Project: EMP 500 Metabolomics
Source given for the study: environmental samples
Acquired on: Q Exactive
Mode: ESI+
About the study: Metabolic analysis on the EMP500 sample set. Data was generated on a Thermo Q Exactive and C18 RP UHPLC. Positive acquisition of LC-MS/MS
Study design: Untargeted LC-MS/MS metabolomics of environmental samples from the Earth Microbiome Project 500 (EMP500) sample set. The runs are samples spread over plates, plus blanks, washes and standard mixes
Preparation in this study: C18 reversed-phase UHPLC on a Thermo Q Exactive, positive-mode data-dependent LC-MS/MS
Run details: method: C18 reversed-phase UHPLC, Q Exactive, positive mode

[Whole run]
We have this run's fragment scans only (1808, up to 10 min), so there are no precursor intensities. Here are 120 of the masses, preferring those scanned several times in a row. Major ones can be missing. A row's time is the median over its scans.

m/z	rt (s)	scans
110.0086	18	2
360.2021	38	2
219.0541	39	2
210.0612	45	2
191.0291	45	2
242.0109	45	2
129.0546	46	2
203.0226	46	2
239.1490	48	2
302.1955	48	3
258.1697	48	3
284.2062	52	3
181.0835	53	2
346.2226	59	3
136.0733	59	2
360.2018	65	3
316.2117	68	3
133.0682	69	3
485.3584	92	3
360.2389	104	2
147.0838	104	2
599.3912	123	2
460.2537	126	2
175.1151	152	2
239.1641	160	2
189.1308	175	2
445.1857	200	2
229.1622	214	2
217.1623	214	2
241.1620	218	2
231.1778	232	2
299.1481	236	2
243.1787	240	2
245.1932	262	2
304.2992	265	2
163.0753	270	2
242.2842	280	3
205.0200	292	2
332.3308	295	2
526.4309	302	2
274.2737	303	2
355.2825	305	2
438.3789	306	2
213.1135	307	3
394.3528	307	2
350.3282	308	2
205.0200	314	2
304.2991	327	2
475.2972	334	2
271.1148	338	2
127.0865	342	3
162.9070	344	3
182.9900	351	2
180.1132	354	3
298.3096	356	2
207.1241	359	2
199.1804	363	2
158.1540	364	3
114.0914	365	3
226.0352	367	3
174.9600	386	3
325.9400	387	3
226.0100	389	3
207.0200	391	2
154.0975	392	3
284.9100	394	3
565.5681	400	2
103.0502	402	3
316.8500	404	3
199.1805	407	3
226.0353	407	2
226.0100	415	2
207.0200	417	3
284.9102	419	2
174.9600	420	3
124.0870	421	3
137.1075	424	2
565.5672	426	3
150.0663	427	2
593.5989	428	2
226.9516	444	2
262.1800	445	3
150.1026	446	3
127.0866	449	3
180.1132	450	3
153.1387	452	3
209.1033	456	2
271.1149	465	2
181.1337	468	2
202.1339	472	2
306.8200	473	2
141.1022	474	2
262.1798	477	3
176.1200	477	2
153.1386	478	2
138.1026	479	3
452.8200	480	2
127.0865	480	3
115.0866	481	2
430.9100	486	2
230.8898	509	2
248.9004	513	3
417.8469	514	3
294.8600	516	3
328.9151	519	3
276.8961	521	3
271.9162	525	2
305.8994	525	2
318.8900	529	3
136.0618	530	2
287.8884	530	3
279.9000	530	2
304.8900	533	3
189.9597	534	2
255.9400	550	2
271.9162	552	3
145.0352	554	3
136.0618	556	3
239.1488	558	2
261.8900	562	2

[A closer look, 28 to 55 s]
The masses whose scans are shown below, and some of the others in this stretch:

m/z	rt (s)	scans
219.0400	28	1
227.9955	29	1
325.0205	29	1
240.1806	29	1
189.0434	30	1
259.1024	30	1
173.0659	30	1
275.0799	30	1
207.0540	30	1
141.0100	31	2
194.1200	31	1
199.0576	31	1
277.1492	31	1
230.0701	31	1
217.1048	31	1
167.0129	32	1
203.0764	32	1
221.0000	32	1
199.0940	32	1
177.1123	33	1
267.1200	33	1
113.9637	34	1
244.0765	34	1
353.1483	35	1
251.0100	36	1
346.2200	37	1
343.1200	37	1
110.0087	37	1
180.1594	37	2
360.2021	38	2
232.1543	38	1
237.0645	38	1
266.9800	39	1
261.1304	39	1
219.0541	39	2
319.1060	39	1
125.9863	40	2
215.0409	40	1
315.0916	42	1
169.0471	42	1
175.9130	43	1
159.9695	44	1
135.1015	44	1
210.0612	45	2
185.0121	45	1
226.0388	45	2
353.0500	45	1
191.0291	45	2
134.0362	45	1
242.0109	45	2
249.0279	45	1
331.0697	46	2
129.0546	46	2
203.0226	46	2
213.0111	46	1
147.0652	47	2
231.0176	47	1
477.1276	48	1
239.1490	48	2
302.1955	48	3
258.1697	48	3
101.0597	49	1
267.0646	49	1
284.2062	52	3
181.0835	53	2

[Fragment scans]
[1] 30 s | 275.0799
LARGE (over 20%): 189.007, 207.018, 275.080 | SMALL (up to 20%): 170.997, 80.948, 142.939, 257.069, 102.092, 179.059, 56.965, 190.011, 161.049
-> Neutral losses: C5H8 to 207.018. Formula candidates: C9H15N4O4S+, score 0.43. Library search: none.

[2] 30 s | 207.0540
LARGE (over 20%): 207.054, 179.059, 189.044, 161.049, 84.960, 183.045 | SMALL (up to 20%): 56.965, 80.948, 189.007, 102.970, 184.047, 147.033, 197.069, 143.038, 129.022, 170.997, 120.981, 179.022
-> Probably not a sample metabolite as such: calcium adduct ion, CaC6H15O5+.

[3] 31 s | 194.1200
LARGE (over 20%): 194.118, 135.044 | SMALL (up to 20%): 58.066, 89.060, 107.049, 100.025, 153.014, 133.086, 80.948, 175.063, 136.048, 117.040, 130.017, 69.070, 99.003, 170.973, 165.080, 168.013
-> Ion C11H16NO2+, likely [M+H]+ of C11H15NO2; structure open.
Ranked candidates for C11H15NO2 [M+H]+:
Butyl 4-aminobenzoate, CCCCOC(=O)c1ccc(N)cc1 (0.20)
pentyl pyridine-4-carboxylate, CCCCCOC(=O)c1ccncc1 (0.04)
other (0.76)
Annotated peaks:
194.118 precursor
135.044 C8H7O2+ (loss of C3H9N)
107.049 C7H7O+ (loss of C4H9NO)
58.066 C3H8N+ (loss of C8H8O2)

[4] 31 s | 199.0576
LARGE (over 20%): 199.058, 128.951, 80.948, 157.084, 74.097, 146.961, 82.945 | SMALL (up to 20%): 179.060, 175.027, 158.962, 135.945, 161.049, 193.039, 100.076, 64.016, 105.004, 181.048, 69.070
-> The ion is C7H12NaO5+. A better scan would help confirm this. Much of the strong signal is not assigned to this ion.

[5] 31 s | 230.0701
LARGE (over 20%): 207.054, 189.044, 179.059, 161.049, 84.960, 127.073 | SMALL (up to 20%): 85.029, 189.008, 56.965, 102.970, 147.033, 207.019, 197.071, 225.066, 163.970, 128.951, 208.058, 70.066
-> Probably not a sample metabolite as such: calcium adduct ion, CaC8H16NO4+.

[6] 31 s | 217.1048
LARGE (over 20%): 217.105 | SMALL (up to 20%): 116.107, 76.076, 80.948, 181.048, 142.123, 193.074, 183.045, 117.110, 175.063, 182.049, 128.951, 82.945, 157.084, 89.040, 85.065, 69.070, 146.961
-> Tentative composition C9H14N4NaO+. A better scan would help confirm this.

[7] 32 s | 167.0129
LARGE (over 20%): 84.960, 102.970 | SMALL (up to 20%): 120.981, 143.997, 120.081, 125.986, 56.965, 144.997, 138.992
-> Likely inorganic or metal-containing ion.

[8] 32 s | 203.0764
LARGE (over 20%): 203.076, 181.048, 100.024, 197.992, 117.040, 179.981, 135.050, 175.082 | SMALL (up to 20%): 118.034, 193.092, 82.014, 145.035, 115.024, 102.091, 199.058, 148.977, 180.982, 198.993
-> Neutral losses: CO to 175.082. No formula scored well. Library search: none.

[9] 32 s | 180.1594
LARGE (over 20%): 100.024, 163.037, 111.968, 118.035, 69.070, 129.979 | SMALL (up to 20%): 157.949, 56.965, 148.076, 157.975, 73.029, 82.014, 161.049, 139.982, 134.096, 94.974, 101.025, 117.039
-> Likely inorganic or metal-containing ion. A better scan would help confirm this.

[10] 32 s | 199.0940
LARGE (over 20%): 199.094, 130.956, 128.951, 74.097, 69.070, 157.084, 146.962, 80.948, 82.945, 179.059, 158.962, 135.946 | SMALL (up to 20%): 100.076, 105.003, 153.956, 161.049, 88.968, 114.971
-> The ion is C8H16NaO4+. This ion alone may not settle the call. Much of the strong signal is not assigned to this ion.

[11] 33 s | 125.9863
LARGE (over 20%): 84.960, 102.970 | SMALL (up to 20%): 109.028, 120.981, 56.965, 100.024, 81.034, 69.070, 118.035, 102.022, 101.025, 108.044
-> Probably not a sample metabolite as such: calcium adduct ion, CaC3H4NO2+.

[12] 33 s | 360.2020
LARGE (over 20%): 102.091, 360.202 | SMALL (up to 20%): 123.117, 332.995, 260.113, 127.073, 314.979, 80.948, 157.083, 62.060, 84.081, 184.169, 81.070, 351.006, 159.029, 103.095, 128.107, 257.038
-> Ion C17H30NO7+, likely [M+H]+ of C17H29NO7; structure open. A better scan would help confirm this.
Ranked candidates for C17H29NO7 [M+H]+:
CC1(C)CC(OC(=O)CC(CC(=O)O)C(=O)O)CC(C)(C)N1CCO (in silico) (0.11)
other (0.89)
Annotated peaks:
360.202 precursor
260.113 C11H18NO6+ (loss of C6H12O)
123.117 C9H15+
102.091 C5H12NO+

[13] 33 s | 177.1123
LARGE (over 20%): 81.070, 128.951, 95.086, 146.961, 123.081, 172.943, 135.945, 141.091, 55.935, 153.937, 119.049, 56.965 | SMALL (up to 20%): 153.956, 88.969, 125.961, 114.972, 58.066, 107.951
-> Ion C8H17O4+, likely [M+H]+ of C8H16O4; structure open. Much of the strong signal is not assigned to this ion.

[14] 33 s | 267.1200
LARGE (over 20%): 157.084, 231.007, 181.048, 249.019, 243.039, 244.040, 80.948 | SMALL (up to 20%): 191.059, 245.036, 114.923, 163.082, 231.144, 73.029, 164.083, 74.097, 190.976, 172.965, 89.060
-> Tentative composition C12H20NaO5+. This ion alone may not settle the call. Much of the strong signal is not assigned to this ion.

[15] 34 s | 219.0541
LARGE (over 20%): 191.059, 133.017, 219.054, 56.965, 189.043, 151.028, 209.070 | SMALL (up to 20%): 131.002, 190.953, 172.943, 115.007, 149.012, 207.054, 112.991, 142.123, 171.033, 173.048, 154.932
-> Probably not a sample metabolite as such: calcium adduct ion, CaC7H15O5+.

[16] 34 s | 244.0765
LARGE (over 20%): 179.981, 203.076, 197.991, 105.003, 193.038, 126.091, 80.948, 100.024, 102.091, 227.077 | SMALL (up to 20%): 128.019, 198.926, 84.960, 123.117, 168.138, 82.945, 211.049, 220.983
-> Fragments with one fitting formula: 126.091 C7H12NO+, 102.091 C5H12NO+. No formula scored well. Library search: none.

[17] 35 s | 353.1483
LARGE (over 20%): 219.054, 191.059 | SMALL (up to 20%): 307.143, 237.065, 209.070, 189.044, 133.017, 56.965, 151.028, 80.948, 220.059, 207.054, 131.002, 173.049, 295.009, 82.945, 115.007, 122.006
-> Neutral losses: CH2O2 to 307.143. Formula candidates: C12H25N4O6S+, score 0.15. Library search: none.

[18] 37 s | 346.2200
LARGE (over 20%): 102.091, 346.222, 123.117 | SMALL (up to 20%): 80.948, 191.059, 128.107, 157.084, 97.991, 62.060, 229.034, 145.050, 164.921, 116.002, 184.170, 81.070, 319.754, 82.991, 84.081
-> Ion C17H32NO6+, likely [M+H]+ of C17H31NO6; structure open.
Ranked candidates for C17H31NO6 [M+H]+:
CC1(C)CC(OC(=O)CCC(=O)OCCO)CC(C)(C)N1CCO (in silico) (0.16)
CC1(C)CC(OCCOC(=O)CCC(=O)O)CC(C)(C)N1CCO (in silico) (0.05)
other (0.79)
Annotated peaks:
346.222 precursor
123.117 C9H15+
102.091 C5H12NO+

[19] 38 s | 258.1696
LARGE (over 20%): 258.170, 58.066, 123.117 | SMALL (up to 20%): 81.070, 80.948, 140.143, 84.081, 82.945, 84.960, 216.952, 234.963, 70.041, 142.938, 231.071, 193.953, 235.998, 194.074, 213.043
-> Ion C13H24NO4+, likely [M+H]+ of C13H23NO4; structure open.
Ranked candidates for C13H23NO4 [M+H]+:
4-oxo-4-(2,2,6,6-tetramethylpiperidin-4-yl)oxybutanoic acid, CC1(C)CC(OC(=O)CCC(=O)O)CC(C)(C)N1 (0.39)
COC(=O)CC(=O)OC1CC(C)(C)NC(C)(C)C1 (0.07)
other (0.54)
Annotated peaks:
258.170 precursor
140.143 C9H18N+ (loss of C4H6O4)
123.117 C9H15+ (loss of C4H9NO4)
84.081 C5H10N+ (loss of C8H14O4)
81.070 C6H9+ (loss of C7H15NO4)
58.066 C3H8N+

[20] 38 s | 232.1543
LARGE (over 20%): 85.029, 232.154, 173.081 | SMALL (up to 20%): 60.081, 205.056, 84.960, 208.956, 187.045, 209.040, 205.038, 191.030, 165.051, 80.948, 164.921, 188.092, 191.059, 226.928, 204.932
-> Fragments are those of a acylcarnitine. Mass fits CAR 4:0, C11H21NO4, as [M+H]+.
Annotated peaks:
232.154 precursor
173.081 C8H13O4+ (loss of C3H9N)
85.029 C4H5O2+ (loss of C7H17NO2)
60.081 C3H10N+ (loss of C8H12O4)

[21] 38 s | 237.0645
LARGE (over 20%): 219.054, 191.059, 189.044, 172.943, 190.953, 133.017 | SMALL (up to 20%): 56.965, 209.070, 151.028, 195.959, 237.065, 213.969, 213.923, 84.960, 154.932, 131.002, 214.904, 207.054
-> Probably not a sample metabolite as such: calcium adduct ion, CaC7H17O6+.

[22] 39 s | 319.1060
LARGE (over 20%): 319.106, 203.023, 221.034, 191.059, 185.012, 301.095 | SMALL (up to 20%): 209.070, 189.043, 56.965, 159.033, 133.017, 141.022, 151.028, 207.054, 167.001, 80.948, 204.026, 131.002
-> Likely metal adduct ion.

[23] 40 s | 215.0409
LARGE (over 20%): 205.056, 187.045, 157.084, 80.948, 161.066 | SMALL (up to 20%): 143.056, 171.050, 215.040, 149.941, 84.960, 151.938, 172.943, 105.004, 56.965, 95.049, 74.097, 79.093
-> Neutral losses: CO to 187.045, CO2 to 171.050. No formula scored well. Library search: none.

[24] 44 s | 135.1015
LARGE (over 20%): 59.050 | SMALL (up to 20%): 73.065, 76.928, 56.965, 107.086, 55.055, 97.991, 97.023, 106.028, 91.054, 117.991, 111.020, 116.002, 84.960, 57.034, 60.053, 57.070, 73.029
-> Ion C6H15O3+, likely [M+H]+ of C6H14O3; structure open. Class: Organooxygen compounds.
Ranked candidates for C6H14O3 [M+H]+:
Diglyme, COCCOCCOC (0.04)
poly(propylene glycol) macromolecule, CC(O)COC(C)CO (0.03)
1,1'-oxydi-2-propanol, CC(O)COCC(C)O (0.03)
other (0.90)
Annotated peaks:
73.065 C4H9O+ (loss of C2H6O2)
59.050 C3H7O+ (loss of C3H8O2)
55.055 C4H7+

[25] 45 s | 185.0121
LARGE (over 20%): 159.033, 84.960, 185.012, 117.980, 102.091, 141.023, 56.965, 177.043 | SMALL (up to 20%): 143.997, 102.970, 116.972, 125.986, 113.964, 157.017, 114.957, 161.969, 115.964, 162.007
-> Probably not a sample metabolite as such: calcium adduct ion, CaC6H9O4+.

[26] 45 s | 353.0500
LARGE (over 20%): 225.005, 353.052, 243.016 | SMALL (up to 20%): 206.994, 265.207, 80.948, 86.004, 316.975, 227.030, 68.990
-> Formula candidates: C12H15N2NaO7P+, score 0.10. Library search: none.

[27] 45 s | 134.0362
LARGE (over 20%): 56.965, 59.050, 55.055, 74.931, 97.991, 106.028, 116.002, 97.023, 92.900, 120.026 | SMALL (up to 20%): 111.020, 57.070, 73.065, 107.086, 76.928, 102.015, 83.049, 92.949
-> Fragments with one fitting formula: 83.049 C5H7O+, 73.065 C4H9O+, 59.050 C3H7O+, 57.070 C4H9+, 55.055 C4H7+. No formula scored well. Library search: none.

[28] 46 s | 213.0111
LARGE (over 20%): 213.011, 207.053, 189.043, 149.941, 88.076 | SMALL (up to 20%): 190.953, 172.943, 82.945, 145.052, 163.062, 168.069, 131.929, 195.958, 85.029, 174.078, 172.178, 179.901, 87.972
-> No formula scored well. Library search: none.

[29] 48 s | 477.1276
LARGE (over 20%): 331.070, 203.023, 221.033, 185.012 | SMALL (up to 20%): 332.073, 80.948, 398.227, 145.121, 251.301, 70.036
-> Likely metal adduct ion.

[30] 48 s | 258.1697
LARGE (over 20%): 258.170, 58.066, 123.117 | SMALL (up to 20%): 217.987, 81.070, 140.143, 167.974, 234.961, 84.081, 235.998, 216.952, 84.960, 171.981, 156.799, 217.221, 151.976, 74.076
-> Ion C13H24NO4+, likely [M+H]+ of C13H23NO4; structure open.
Ranked candidates for C13H23NO4 [M+H]+:
4-oxo-4-(2,2,6,6-tetramethylpiperidin-4-yl)oxybutanoic acid, CC1(C)CC(OC(=O)CCC(=O)O)CC(C)(C)N1 (0.39)
COC(=O)CC(=O)OC1CC(C)(C)NC(C)(C)C1 (0.07)
other (0.54)
Annotated peaks:
258.170 precursor
140.143 C9H18N+ (loss of C4H6O4)
123.117 C9H15+ (loss of C4H9NO4)
81.070 C6H9+ (loss of C7H15NO4)
58.066 C3H8N+

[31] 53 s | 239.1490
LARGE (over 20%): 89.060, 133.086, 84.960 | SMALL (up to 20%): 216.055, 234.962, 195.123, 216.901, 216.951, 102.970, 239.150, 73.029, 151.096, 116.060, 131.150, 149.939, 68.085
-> The ion is C10H23O6+. Class: Organooxygen compounds. Possibly formed in the source.
Annotated peaks:
239.150 precursor
195.123 C8H19O5+ (loss of C2H4O)
133.086 C6H13O3+ (loss of C4H10O3)
89.060 C4H9O2+ (loss of C6H14O4)

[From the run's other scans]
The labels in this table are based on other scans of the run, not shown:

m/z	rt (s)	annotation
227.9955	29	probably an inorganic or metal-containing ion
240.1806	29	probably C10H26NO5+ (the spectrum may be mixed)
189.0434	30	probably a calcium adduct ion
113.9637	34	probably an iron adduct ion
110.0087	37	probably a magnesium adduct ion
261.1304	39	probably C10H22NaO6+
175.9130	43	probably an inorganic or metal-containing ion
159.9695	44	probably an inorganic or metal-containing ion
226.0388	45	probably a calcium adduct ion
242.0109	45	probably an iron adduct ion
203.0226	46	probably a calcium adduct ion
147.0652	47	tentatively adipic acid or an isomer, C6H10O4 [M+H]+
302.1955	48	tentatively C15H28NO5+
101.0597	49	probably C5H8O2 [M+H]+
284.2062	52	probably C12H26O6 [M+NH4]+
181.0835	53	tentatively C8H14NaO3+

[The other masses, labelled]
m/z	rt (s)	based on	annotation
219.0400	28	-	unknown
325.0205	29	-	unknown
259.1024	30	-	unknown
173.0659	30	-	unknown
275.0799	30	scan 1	unknown
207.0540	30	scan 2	probably a calcium adduct ion
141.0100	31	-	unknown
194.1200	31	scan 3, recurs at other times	probably C11H15NO2 [M+H]+ (perhaps background, or a peak's tail)
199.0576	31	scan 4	probably C7H12NaO5+ (the spectrum may be mixed)
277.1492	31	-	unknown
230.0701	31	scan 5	probably a calcium adduct ion
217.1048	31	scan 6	tentatively C9H14N4NaO+
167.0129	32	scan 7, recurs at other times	probably an inorganic or metal-containing ion (perhaps background, or a peak's tail)
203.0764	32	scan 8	unknown
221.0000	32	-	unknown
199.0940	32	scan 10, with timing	probably [M+Na]+ of the molecule that gives 177.1123 (C8H16O4)
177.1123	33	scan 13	probably C8H16O4 [M+H]+ (the spectrum may be mixed)
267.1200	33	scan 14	tentatively C12H20NaO5+ (the spectrum may be mixed)
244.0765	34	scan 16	unknown
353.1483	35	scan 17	unknown
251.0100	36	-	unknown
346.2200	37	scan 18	probably C17H31NO6 [M+H]+
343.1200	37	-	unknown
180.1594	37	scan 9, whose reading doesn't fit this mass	unknown
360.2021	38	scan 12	probably C17H29NO7 [M+H]+
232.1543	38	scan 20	CAR 4:0, C11H21NO4 [M+H]+
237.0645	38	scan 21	probably a calcium adduct ion
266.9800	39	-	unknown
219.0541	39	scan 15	probably a calcium adduct ion
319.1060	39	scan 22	probably a metal adduct ion
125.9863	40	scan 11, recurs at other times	probably a calcium adduct ion (perhaps background, or a peak's tail)
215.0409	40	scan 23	unknown
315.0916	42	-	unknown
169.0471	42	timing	probably [M+Na]+ of the molecule that gives 147.0652 (tentatively adipic acid or an isomer)
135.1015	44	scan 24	probably C6H14O3 [M+H]+
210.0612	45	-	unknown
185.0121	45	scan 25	probably a calcium adduct ion
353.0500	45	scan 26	unknown
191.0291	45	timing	probably [M+2Na-H]+ of the molecule that gives 147.0652 (tentatively adipic acid or an isomer)
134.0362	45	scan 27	unknown
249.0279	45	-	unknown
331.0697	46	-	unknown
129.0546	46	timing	probably [M+H-H2O]+ of the molecule that gives 147.0652 (tentatively adipic acid or an isomer)
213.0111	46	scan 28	unknown
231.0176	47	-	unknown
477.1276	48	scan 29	probably a metal adduct ion
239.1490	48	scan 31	C10H23O6+
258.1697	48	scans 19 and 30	probably C13H23NO4 [M+H]+
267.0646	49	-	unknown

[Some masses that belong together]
- At 33 s, 2 masses probably come from one molecule, C8H16O4: 177.1123 [M+H]+ and 199.0940 [M+Na]+.
- At 47 s, 4 masses probably come from one molecule, tentatively adipic acid or an isomer (C6H10O4): 147.0652 [M+H]+, 169.0471 [M+Na]+, 129.0546 [M+H-H2O]+ and 191.0291 [M+2Na-H]+.